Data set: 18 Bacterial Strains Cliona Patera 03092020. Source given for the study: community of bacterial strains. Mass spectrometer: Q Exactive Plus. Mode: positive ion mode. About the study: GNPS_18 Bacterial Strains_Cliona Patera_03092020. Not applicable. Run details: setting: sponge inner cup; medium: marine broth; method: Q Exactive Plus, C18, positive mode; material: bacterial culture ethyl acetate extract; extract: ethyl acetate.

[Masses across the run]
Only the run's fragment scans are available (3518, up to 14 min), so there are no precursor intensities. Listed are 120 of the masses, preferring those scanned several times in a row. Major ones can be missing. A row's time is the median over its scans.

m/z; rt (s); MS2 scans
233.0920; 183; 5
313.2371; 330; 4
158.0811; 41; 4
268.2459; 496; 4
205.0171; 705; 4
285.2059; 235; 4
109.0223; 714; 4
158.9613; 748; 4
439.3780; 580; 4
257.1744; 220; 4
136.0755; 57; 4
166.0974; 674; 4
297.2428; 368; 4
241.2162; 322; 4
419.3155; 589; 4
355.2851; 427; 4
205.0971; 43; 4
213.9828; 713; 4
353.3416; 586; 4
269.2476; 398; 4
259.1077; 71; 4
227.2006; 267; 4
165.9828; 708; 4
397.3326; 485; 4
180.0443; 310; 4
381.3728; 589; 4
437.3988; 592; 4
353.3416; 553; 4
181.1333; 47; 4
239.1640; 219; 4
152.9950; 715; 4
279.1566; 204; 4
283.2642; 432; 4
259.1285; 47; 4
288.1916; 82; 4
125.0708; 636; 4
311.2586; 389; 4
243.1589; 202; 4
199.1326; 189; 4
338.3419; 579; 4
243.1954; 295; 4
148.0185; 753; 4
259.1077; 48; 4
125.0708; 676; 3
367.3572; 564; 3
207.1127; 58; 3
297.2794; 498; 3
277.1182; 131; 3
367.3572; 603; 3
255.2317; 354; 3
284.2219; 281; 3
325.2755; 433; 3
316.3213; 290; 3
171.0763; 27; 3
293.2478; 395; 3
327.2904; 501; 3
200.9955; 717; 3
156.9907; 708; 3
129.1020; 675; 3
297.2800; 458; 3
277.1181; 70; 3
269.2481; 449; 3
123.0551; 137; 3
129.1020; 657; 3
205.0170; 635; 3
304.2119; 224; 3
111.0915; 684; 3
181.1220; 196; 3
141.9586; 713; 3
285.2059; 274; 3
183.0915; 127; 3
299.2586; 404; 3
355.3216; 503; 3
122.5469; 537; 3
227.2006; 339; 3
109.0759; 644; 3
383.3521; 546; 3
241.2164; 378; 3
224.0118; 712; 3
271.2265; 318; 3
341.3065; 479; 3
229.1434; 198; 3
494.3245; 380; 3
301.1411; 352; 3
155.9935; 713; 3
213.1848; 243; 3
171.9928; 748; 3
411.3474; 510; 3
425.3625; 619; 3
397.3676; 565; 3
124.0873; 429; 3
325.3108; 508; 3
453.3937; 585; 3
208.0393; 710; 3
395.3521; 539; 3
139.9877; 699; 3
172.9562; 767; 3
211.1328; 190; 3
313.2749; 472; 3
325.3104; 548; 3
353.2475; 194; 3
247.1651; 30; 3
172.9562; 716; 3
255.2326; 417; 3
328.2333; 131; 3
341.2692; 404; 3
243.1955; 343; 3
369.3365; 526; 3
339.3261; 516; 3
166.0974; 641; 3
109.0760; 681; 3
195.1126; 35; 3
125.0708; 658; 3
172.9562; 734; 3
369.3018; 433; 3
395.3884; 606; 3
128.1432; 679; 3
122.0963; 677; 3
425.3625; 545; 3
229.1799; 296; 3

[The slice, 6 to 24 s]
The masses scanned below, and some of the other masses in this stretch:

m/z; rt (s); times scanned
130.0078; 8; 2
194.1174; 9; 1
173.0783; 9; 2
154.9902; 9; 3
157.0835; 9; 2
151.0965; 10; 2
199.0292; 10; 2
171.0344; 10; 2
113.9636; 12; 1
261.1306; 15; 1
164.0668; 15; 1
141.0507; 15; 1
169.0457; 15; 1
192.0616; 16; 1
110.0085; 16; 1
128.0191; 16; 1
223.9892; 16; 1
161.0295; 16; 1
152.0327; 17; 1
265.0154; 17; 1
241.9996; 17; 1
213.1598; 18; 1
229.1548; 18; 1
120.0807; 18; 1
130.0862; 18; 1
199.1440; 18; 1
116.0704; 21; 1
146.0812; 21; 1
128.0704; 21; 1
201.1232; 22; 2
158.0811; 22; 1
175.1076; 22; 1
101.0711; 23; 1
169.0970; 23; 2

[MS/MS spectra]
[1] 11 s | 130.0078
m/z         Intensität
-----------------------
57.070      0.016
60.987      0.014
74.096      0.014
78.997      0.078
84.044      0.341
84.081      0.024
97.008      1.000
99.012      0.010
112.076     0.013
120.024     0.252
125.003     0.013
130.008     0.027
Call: Likely aluminium adduct ion: AlC3H5NO3+. Estimated probability 0.52.

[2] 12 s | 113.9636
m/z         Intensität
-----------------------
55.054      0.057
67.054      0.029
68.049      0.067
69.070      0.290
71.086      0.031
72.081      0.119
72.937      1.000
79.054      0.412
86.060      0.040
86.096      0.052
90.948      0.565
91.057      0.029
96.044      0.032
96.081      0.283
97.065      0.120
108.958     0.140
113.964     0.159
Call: Likely iron adduct ion: FeC2H4NO+. Estimated probability 0.97.

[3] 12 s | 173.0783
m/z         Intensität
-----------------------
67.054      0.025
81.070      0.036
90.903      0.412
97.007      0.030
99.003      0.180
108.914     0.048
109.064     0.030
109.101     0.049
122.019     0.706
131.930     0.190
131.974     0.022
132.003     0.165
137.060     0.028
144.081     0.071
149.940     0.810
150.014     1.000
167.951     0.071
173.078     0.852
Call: The ion is C6H14NaO4+. This ion alone may not settle the call. Much of the strong signal is not assigned to this ion.

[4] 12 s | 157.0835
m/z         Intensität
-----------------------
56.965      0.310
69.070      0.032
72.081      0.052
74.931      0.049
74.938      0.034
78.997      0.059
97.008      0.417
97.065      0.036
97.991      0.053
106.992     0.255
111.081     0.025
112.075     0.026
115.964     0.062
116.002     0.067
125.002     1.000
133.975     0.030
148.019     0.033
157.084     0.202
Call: Ion formula probably C6H14NaO3+. This scan alone may not settle the call. Much of the strong signal is not assigned to this ion.

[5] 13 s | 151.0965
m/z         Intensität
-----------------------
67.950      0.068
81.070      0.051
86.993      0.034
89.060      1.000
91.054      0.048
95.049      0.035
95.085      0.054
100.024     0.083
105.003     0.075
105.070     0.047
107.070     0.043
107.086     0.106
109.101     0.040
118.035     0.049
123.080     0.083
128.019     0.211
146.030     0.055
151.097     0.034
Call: [M+H]+ of C6H14O4; best candidate, uncertain: Triethylene glycol, OCCOCCOCCO. Estimated probability 0.54.
Peak formulas, by exact mass:
  89.060 C4H9O2+ loss of C2H6O2
  107.070 C4H11O3+ loss of C2H4O
  151.097 precursor
Chance of each structure for C6H14O4 [M+H]+:
  Triethylene glycol, OCCOCCOCCO (0.54)
  not listed (0.46)

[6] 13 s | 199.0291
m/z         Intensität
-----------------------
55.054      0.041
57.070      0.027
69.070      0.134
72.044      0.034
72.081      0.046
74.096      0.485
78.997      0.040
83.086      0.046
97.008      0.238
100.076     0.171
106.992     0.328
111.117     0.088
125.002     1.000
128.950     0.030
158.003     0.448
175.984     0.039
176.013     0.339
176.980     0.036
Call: Unassigned.

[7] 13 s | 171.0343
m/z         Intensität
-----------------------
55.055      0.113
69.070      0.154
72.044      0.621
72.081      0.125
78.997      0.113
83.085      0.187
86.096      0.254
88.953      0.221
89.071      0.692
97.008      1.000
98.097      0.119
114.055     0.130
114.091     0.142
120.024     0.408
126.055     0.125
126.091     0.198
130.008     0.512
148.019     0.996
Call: Small ions: 126.055 C6H8NO2+.

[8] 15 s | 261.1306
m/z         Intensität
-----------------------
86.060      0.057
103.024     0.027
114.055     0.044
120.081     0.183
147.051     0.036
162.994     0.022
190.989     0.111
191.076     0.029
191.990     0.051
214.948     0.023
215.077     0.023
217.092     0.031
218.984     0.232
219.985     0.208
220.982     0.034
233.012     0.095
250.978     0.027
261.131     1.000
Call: Small ions: 120.081 C8H10N+, 114.055 C5H8NO2+, 86.060 C4H8NO+. Commonly read as 120.081 (phenylalanine immonium), though other structures fit.

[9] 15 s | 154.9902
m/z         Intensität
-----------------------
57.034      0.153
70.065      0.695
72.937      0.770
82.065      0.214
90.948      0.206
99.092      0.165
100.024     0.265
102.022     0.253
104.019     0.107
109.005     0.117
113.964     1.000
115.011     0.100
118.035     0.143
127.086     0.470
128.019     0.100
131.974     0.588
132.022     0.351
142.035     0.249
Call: Likely iron adduct ion: FeC4H7N2O+. This scan alone may not settle the call. Estimated probability 0.93.

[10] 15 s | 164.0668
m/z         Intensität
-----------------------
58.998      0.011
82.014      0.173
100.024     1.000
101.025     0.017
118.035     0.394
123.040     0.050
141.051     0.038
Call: Likely magnesium adduct ion: MgC6H10N3O+. Estimated probability 0.56.

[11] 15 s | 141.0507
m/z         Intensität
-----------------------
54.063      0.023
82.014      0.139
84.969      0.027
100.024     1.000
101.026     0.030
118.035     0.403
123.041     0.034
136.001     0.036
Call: Likely magnesium adduct ion: MgC4H9N2O2+. Estimated probability 0.76.

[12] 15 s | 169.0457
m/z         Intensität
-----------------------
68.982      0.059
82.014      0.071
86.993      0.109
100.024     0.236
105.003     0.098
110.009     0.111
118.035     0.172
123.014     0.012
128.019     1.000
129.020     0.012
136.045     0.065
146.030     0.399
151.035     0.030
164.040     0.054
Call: Likely magnesium adduct ion: MgC5H9N2O3+. Estimated probability 0.93.

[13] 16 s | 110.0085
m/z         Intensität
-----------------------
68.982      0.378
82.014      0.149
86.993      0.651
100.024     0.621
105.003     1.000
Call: Likely magnesium adduct ion: MgC3H4NO2+. Estimated probability 0.96.

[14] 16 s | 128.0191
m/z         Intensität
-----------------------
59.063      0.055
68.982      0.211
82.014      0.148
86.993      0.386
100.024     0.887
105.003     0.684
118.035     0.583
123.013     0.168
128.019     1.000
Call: Likely magnesium adduct ion: MgC3H6NO3+. Estimated probability 0.73.

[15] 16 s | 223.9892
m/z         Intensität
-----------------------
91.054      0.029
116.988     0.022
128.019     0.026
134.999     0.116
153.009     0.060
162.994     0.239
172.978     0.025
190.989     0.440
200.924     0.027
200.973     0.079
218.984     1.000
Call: Likely metal adduct ion. Estimated probability 0.58.

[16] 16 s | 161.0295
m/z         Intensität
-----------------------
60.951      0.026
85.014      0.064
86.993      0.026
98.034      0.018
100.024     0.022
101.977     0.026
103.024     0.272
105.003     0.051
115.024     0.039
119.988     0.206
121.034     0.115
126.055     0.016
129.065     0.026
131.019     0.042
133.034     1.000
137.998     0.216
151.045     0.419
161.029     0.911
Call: Likely magnesium adduct ion: MgC4H9O5+. This scan alone may not settle the call. Estimated probability 0.92.

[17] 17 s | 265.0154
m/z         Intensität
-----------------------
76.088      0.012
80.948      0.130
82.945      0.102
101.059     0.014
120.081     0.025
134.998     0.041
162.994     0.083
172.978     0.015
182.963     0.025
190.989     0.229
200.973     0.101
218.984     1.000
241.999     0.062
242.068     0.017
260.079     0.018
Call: Likely inorganic or metal-containing ion. This scan alone may not settle the call. Estimated probability 0.78.

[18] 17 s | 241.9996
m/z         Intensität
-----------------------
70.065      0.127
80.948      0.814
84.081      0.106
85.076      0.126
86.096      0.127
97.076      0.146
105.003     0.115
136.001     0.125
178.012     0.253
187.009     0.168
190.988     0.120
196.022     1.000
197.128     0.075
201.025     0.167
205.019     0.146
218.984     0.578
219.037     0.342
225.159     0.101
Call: Likely inorganic or metal-containing ion. This scan alone may not settle the call. Estimated probability 0.78.

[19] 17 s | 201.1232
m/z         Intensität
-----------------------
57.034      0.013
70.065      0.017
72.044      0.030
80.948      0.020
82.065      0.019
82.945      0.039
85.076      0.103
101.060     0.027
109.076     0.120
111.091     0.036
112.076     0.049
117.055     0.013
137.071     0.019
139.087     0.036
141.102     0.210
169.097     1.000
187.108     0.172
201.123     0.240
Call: Ion formula probably C9H17N2O3+. Estimated probability 0.59.
Peak formulas, by exact mass:
  85.076 C4H9N2+ loss of C5H8O3
  109.076 C6H9N2+ loss of C3H8O3
  112.076 C6H10NO+ loss of C3H7NO2
  141.102 C7H13N2O+ loss of C2H4O2
  169.097 C8H13N2O2+ loss of CH4O
  187.108 C8H15N2O3+ loss of CH2
  201.123 precursor

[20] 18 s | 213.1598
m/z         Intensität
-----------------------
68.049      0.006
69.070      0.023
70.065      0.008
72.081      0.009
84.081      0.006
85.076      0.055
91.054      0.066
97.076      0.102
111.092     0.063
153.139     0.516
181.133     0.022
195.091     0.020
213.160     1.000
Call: The ion is C11H21N2O2+. Estimated probability 0.98. Class: Carboxylic acids and derivatives.
Peak formulas, by exact mass:
  69.070 C5H9+ loss of C6H12N2O2
  85.076 C4H9N2+ loss of C7H12O2
  91.054 C7H7+
  97.076 C5H9N2+ loss of C6H12O2
  111.092 C6H11N2+ loss of C5H10O2
  153.139 C9H17N2+ loss of C2H4O2
  181.133 C10H17N2O+ loss of CH4O
  213.160 precursor

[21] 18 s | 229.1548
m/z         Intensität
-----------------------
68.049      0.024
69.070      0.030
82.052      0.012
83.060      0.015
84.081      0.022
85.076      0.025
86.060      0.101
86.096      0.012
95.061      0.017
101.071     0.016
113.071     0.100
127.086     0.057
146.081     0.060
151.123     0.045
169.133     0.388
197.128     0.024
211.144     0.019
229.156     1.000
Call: Likely formula C11H20N2O3 ([M+H]+, ion C11H21N2O3+). Estimated probability 0.73.
Peak formulas, by exact mass:
  68.049 C4H6N+ loss of C7H15NO3
  69.070 C5H9+ loss of C6H12N2O3
  84.081 C5H10N+ loss of C6H11NO3
  85.076 C4H9N2+ loss of C7H12O3
  86.060 C4H8NO+ loss of C7H13NO2
  95.061 C5H7N2+ loss of C6H14O3
  101.071 C4H9N2O+ loss of C7H12O2
  113.071 C5H9N2O+ loss of C6H12O2
  127.086 C6H11N2O+ loss of C5H10O2
  146.081 C6H12NO3+ loss of C5H9N
  151.123 C9H15N2+ loss of C2H6O3
  169.133 C9H17N2O+ loss of C2H4O2
  197.128 C10H17N2O2+ loss of CH4O
  211.144 C11H19N2O2+ loss of H2O
  229.156 precursor

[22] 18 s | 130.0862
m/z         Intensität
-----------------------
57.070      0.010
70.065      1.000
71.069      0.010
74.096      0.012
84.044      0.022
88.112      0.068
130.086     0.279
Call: The ion is C6H12NO2+. Estimated probability 1.00.
Peak formulas, by exact mass:
  70.065 C4H8N+ loss of C2H4O2
  130.086 precursor
Chance of each structure for C6H11NO2 [M+H]+:
  O=C(O)CC1CCCN1 (0.11)
  not listed (0.89)

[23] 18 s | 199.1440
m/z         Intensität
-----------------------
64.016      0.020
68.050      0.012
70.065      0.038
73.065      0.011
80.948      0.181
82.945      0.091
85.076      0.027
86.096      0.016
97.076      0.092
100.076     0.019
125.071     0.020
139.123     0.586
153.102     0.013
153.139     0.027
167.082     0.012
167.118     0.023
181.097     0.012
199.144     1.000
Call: Likely formula C10H18N2O2 ([M+H]+, ion C10H19N2O2+). Estimated probability 0.73.
Peak formulas, by exact mass:
  70.065 C4H8N+ loss of C6H11NO2
  85.076 C4H9N2+ loss of C6H10O2
  97.076 C5H9N2+ loss of C5H10O2
  139.123 C8H15N2+ loss of C2H4O2
  153.139 C9H17N2+ loss of CH2O2
  199.144 precursor

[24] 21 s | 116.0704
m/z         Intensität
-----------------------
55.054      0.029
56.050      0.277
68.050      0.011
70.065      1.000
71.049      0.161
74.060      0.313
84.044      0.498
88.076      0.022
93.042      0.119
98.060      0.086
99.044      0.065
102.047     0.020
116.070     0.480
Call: Likely formula C5H9NO2 ([M+H]+, ion C5H10NO2+). Estimated probability 0.82.
Peak formulas, by exact mass:
  56.050 C3H6N+ loss of C2H4O2
  70.065 C4H8N+ loss of CH2O2
  71.049 C4H7O+ loss of CH3NO
  74.060 C3H8NO+ loss of C2H2O
  84.044 C4H6NO+ loss of CH4O
  98.060 C5H8NO+ loss of H2O
  99.044 C5H7O2+ loss of NH3
  116.070 precursor
Chance of each structure for C5H9NO2 [M+H]+:
  Proline, O=C(O)C1CCCN1 (0.34)
  not listed (0.66)

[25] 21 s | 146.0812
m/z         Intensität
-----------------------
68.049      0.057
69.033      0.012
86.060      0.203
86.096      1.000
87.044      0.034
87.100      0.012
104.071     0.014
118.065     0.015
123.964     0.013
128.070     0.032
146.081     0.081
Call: The ion is C6H12NO3+. Estimated probability 1.00.
Peak formulas, by exact mass:
  68.049 C4H6N+ loss of C2H6O3
  86.060 C4H8NO+ loss of C2H4O2
  146.081 precursor

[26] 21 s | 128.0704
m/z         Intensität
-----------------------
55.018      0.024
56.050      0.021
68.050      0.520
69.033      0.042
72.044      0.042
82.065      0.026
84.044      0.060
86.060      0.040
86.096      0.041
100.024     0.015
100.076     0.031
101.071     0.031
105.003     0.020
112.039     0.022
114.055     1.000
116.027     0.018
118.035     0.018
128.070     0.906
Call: The ion is C6H10NO2+. Estimated probability 0.99.
Peak formulas, by exact mass:
  68.050 C4H6N+ loss of C2H4O2
  69.033 C4H5O+ loss of C2H5NO
  72.044 C3H6NO+ loss of C3H4O
  84.044 C4H6NO+ loss of C2H4O
  114.055 C5H8NO2+ loss of CH2
  128.070 precursor

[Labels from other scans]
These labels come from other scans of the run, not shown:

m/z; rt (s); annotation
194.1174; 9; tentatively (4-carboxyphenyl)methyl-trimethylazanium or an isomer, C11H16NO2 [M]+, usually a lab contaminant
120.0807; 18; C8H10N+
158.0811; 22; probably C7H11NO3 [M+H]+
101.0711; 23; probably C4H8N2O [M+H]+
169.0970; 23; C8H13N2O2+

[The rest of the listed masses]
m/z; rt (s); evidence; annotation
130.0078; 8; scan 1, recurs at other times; probably an aluminium adduct ion (perhaps background, or a peak's tail)
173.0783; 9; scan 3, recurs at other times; probably C6H14NaO4+ (the spectrum may be mixed) (perhaps background, or a peak's tail)
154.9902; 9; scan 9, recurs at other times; probably an iron adduct ion (perhaps background, or a peak's tail)
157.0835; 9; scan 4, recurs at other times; tentatively C6H14NaO3+ (the spectrum may be mixed) (perhaps background, or a peak's tail)
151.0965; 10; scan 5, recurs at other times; tentatively Triethylene glycol, C6H14O4 [M+H]+, usually a lab contaminant (perhaps background, or a peak's tail)
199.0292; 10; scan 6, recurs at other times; unknown (perhaps background, or a peak's tail)
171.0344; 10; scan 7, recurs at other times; unknown (perhaps background, or a peak's tail)
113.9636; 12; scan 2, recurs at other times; probably an iron adduct ion (perhaps background, or a peak's tail)
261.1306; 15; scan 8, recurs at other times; unknown (perhaps background, or a peak's tail)
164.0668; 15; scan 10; probably a magnesium adduct ion
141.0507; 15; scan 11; probably a magnesium adduct ion
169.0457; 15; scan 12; probably a magnesium adduct ion
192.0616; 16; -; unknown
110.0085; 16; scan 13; probably a magnesium adduct ion
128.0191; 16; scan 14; probably a magnesium adduct ion
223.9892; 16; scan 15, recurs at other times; probably a metal adduct ion (perhaps background, or a peak's tail)
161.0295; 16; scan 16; probably a magnesium adduct ion
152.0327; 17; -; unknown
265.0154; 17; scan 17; probably an inorganic or metal-containing ion
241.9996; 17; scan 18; probably an inorganic or metal-containing ion
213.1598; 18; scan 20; C11H21N2O2+
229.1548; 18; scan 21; probably C11H20N2O3 [M+H]+
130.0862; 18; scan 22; C6H12NO2+
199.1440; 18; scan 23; probably C10H18N2O2 [M+H]+
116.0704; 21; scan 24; probably C5H9NO2 [M+H]+
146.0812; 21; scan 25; C6H12NO3+
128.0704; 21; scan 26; C6H10NO2+
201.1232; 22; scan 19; tentatively C9H17N2O3+
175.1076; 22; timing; probably [M+NH4]+ of the molecule that gives 158.0811 (C7H11NO3)

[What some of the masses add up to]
- At 22 s, 2 masses probably come from one molecule, C7H11NO3: 158.0811 [M+H]+ and 175.1076 [M+NH4]+.